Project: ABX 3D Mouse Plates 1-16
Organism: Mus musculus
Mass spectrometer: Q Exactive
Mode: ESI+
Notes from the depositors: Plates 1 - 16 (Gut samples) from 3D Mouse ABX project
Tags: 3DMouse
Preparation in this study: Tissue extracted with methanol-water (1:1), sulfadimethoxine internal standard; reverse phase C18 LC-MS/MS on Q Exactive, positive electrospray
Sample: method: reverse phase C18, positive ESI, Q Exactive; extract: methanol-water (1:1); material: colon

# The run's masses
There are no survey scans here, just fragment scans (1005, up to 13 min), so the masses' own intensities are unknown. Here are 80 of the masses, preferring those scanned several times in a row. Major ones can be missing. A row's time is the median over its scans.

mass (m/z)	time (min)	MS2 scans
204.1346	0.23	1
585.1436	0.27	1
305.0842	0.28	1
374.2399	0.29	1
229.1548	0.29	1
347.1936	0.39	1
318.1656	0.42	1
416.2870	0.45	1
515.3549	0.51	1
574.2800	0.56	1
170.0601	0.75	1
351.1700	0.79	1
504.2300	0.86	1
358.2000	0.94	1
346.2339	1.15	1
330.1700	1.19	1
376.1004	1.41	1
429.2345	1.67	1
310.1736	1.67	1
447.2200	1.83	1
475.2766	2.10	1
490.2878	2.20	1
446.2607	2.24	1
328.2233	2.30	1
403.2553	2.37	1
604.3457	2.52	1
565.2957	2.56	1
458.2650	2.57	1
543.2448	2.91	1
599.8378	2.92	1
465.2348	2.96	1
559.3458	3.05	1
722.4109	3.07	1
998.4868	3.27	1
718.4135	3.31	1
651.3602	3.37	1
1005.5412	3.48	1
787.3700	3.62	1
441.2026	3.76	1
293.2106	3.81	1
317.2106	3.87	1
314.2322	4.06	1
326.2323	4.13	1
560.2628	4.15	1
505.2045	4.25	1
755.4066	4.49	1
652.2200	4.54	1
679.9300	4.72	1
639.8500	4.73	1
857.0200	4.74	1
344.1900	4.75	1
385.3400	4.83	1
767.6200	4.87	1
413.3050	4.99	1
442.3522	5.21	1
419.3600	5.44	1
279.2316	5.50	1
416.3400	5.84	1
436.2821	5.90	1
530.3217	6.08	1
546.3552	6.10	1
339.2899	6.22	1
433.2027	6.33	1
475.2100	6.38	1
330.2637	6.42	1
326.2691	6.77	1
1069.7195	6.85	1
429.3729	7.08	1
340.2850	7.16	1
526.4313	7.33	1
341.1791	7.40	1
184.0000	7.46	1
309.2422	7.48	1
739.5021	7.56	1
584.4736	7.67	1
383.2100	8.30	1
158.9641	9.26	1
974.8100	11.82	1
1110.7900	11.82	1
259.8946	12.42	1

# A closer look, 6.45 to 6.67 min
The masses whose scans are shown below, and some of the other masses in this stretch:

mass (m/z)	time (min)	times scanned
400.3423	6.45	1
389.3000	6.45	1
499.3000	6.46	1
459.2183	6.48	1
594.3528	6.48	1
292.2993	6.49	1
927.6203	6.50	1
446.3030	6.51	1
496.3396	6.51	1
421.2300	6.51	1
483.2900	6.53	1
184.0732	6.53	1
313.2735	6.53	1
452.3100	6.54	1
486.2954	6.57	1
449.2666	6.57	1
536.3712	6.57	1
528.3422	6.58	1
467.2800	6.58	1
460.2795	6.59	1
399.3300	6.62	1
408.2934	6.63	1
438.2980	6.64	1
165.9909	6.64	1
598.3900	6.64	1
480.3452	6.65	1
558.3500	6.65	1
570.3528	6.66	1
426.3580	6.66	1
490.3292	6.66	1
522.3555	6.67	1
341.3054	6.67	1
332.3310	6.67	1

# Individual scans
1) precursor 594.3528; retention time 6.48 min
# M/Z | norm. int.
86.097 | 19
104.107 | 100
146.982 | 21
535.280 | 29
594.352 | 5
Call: Tentatively the lipid LPC 22:4 (C30H54NO7P, [M+Na]+).
Peak assignments: 86.097 C5H12N+; 104.107 C5H14NO+; 146.982 C2H5NaO4P+; 535.280 C27H45NaO7P+ loss of C3H9N; 594.352 precursor

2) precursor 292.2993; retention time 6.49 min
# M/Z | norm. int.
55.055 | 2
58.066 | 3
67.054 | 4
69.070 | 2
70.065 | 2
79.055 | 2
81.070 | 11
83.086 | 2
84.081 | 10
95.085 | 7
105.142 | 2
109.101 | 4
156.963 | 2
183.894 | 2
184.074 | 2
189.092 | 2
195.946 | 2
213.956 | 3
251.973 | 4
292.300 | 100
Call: Ion formula probably C20H38N+. May be an in-source fragment.
Peak assignments: 55.055 C4H7+; 58.066 C3H8N+; 67.054 C5H7+; 69.070 C5H9+; 70.065 C4H8N+; 79.055 C6H7+; 81.070 C6H9+; 83.086 C6H11+; 84.081 C5H10N+; 95.085 C7H11+; 109.101 C8H13+; 292.300 precursor

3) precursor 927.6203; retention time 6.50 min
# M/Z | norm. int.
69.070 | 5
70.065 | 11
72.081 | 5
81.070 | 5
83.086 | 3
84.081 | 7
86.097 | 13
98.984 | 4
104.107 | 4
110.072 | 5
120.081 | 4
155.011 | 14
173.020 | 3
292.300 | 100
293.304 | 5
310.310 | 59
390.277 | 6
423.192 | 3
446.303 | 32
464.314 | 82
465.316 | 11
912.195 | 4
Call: Ion formula probably C46H93N2O12P2+.
Peak assignments: 69.070 C5H9+; 70.065 C4H8N+; 72.081 C4H10N+; 81.070 C6H9+; 84.081 C5H10N+; 86.097 C5H12N+; 98.984 H4O4P+; 120.081 C8H10N+; 155.011 C3H8O5P+; 292.300 C20H38N+; 310.310 C20H40NO+; 390.277 C20H41NO4P+; 446.303 C23H45NO5P+; 464.314 C23H47NO6P+

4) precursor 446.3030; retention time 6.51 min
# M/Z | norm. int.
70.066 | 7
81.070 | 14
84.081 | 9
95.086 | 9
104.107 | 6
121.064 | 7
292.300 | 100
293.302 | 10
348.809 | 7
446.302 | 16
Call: Tentatively the lipid LPE O-18:2 (C23H46NO6P, [M+H-H2O]+).
Peak assignments: 70.066 C4H8N+; 81.070 C6H9+; 84.081 C5H10N+; 95.086 C7H11+; 104.107 C5H14NO+; 292.300 C20H38N+; 446.302 precursor

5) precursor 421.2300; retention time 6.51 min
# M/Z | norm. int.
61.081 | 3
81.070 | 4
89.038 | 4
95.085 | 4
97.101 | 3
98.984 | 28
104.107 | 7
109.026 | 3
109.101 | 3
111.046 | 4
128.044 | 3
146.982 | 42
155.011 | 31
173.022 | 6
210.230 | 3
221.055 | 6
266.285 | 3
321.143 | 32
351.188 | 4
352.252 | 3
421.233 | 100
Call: [M+Na]+ of C18H39O7P, probably Tri(butoxyethyl)phosphate, CCCCOCCOP(=O)(OCCOCCCC)OCCOCCCC.
Peak assignments: 81.070 C6H9+; 89.038 C7H5+; 95.085 C7H11+; 97.101 C7H13+; 109.101 C8H13+; 146.982 C2H5NaO4P+; 221.055 C6H15NaO5P+; 321.143 C12H27NaO6P+; 421.233 precursor
Possible structures for C18H39O7P [M+Na]+ (probability): Tri(butoxyethyl)phosphate, CCCCOCCOP(=O)(OCCOCCCC)OCCOCCCC (0.81); tris[2-(2-methylpropoxy)ethyl] phosphate, CC(C)COCCOP(=O)(OCCOCC(C)C)OCCOCC(C)C (0.03); none of these (0.16)

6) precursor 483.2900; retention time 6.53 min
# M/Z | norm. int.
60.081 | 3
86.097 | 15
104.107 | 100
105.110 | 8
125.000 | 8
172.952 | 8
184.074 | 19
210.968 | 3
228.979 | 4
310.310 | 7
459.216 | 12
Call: Low-mass fragments fit 104.107 C5H14NO+, 86.097 C5H12N+.

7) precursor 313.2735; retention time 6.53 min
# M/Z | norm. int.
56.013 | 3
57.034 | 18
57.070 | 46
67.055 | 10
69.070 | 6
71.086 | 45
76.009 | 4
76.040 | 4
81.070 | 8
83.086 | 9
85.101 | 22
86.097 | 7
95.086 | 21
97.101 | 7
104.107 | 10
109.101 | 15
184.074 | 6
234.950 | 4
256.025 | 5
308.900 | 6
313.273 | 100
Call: Low-mass fragments fit 109.101 C8H13+, 104.107 C5H14NO+, 97.101 C7H13+, 95.086 C7H11+, 86.097 C5H12N+, 85.101 C6H13+, 83.086 C6H11+, 81.070 C6H9+, 76.040 C2H6NO2+, 71.086 C5H11+, 69.070 C5H9+, 67.055 C5H7+, 57.070 C4H9+, 57.034 C3H5O+, 56.013 C2H2NO+.

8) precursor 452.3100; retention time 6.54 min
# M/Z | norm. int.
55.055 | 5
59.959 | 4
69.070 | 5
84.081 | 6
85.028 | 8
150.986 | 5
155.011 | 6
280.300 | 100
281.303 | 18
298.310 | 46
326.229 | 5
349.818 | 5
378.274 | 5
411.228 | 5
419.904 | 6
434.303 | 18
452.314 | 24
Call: Candidate ion formulas, none certain: C24H42N3O5+ 0.68. If right, neutral C24H41N3O5, [M+H]+. Assuming C24H42N3O5+: fragment formulas: 434.303 C24H40N3O4+, 378.274 C21H36N3O3+, 280.300 C19H38N+, 85.028 C4H5O2+, 84.081 C5H10N+, 69.070 C5H9+, 55.055 C4H7+.

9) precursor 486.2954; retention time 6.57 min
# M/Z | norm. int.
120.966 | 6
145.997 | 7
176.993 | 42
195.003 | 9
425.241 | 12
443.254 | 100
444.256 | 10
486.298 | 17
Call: Lipid LPE O-18:2 (C23H46NO6P, [M+Na]+); chains and positions are not fixed.
Peak assignments: 145.997 C2H6NNaO3P+; 176.993 C3H7NaO5P+; 195.003 C3H9NaO6P+; 425.241 C21H39NaO5P+ loss of C2H7NO; 443.254 C21H41NaO6P+ loss of C2H5N; 486.298 precursor

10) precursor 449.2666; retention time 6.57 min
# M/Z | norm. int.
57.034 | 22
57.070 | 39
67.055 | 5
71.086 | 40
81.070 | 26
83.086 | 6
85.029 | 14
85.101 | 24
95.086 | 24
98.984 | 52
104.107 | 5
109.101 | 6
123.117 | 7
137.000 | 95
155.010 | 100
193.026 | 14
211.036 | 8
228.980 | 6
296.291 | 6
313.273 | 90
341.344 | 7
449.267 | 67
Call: C22H42O7P+; most likely C22H41O7P as [M+H]+. No structure assigned. This ion alone may not settle the call.
Peak assignments: 57.034 C3H5O+; 57.070 C4H9+; 67.055 C5H7+; 71.086 C5H11+; 81.070 C6H9+; 83.086 C6H11+; 85.029 C4H5O2+; 85.101 C6H13+; 95.086 C7H11+; 98.984 H4O4P+; 109.101 C8H13+; 123.117 C9H15+; 137.000 C3H6O4P+; 155.010 C3H8O5P+; 193.026 C6H10O5P+; 211.036 C6H12O6P+; 313.273 C19H37O3+; 449.267 precursor

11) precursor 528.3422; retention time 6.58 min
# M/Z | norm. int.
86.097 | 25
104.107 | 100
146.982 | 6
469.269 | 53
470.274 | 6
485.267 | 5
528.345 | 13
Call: Likely the lipid LPC O-18:2 (C26H52NO6P, [M+Na]+).
Peak assignments: 86.097 C5H12N+; 104.107 C5H14NO+; 146.982 C2H5NaO4P+; 469.269 C23H43NaO6P+ loss of C3H9N; 528.345 precursor

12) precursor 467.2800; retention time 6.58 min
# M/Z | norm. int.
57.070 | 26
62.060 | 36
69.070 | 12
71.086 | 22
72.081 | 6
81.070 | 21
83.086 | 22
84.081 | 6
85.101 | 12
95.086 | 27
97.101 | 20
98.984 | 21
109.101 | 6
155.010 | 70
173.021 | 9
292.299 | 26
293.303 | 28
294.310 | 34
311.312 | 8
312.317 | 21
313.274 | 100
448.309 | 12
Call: Low-mass fragments fit 109.101 C8H13+, 97.101 C7H13+, 95.086 C7H11+, 85.101 C6H13+, 84.081 C5H10N+, 83.086 C6H11+, 81.070 C6H9+, 72.081 C4H10N+, 71.086 C5H11+, 69.070 C5H9+, 62.060 C2H8NO+, 57.070 C4H9+.

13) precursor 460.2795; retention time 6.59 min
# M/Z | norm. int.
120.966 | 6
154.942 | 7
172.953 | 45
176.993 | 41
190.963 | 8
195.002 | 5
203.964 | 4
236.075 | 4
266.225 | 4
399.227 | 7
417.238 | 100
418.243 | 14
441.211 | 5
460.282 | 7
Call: C21H44NNaO6P+; most likely C21H44NO6P as [M+Na]+. No structure assigned.
Peak assignments: 176.993 C3H7NaO5P+; 195.002 C3H9NaO6P+; 399.227 C19H37NaO5P+ loss of C2H7NO; 417.238 C19H39NaO6P+ loss of C2H5N; 460.282 precursor

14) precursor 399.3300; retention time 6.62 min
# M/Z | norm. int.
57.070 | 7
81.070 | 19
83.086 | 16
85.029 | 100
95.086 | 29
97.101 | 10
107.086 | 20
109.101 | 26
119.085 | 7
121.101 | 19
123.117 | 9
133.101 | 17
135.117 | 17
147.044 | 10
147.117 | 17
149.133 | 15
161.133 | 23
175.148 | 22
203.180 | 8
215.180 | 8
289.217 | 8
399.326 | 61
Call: Low-mass fragments fit 161.133 C12H17+, 149.133 C11H17+, 147.117 C11H15+, 135.117 C10H15+, 133.101 C10H13+, 123.117 C9H15+, 121.101 C9H13+, 119.085 C9H11+, 109.101 C8H13+, 107.086 C8H11+, 97.101 C7H13+, 95.086 C7H11+, 85.029 C4H5O2+, 83.086 C6H11+, 81.070 C6H9+, 57.070 C4H9+. Candidate ion formulas, none certain: C24H47O2S+ 0.16.

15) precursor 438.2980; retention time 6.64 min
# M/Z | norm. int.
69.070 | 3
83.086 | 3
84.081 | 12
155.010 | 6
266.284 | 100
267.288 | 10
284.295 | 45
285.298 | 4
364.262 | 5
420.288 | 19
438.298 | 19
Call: Appears at about the same time as scan 13, and together they fit one molecule, C21H44NO6P, as [M+Na]+ there and [M+H]+ here. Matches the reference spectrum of LPE O-16:1: C21H44NO6P, ion [M+H]+. The chain is known only by its carbons and double bonds.
Peak assignments: 83.086 C6H11+; 84.081 C5H10N+; 155.010 C3H8O5P+; 266.284 C18H36N+; 284.295 C18H38NO+; 364.262 C18H39NO4P+ loss of C3H6O2; 420.288 C21H43NO5P+ loss of H2O; 438.298 precursor

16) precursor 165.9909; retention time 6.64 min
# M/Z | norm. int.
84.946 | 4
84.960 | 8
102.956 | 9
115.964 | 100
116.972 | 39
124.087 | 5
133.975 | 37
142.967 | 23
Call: Reads as inorganic or metal-containing ion.

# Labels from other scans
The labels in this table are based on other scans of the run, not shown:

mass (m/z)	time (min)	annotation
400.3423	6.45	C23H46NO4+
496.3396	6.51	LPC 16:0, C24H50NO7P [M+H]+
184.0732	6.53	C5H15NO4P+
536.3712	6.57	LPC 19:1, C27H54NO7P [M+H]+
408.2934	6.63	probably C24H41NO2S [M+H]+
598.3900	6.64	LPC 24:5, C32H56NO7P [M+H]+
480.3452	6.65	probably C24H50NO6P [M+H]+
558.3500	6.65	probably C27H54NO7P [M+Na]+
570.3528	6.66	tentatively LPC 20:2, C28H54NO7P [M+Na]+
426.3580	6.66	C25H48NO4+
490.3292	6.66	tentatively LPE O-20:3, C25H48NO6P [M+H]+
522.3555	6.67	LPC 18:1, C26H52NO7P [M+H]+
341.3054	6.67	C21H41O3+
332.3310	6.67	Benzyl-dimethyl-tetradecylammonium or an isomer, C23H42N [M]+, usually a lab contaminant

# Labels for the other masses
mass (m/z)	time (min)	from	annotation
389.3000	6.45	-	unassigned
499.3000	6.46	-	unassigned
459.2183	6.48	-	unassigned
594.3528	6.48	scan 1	tentatively LPC 22:4, C30H54NO7P [M+Na]+
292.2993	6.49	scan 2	tentatively C20H38N+
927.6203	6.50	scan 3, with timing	probably [2M+H]+ of the molecule that gives 486.2954 (LPE O-18:2)
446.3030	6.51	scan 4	tentatively LPE O-18:2, C23H46NO6P [M+H-H2O]+
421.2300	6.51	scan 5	likely Tri(butoxyethyl)phosphate, C18H39O7P [M+Na]+, usually a lab contaminant
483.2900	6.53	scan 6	unassigned
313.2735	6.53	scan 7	unassigned
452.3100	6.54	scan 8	unassigned
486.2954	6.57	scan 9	LPE O-18:2, C23H46NO6P [M+Na]+
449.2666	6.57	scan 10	probably C22H41O7P [M+H]+
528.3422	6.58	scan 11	likely LPC O-18:2, C26H52NO6P [M+Na]+
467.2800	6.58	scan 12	unassigned
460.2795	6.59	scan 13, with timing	probably [M+Na]+ of the molecule that gives 438.2980 (putatively LPE O-16:1)
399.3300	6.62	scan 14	unassigned
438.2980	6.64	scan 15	putatively LPE O-16:1, C21H44NO6P [M+H]+
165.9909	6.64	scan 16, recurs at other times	probably an inorganic or metal-containing ion (perhaps background, or a peak's tail)

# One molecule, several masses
- At 6.57 min, 2 masses probably come from one molecule, LPE O-18:2 (C23H46NO6P): 486.2954 [M+Na]+ and 927.6203 [2M+H]+.
- At 6.64 min, 2 masses probably come from one molecule, putatively LPE O-16:1 (C21H44NO6P): 438.2980 [M+H]+ and 460.2795 [M+Na]+.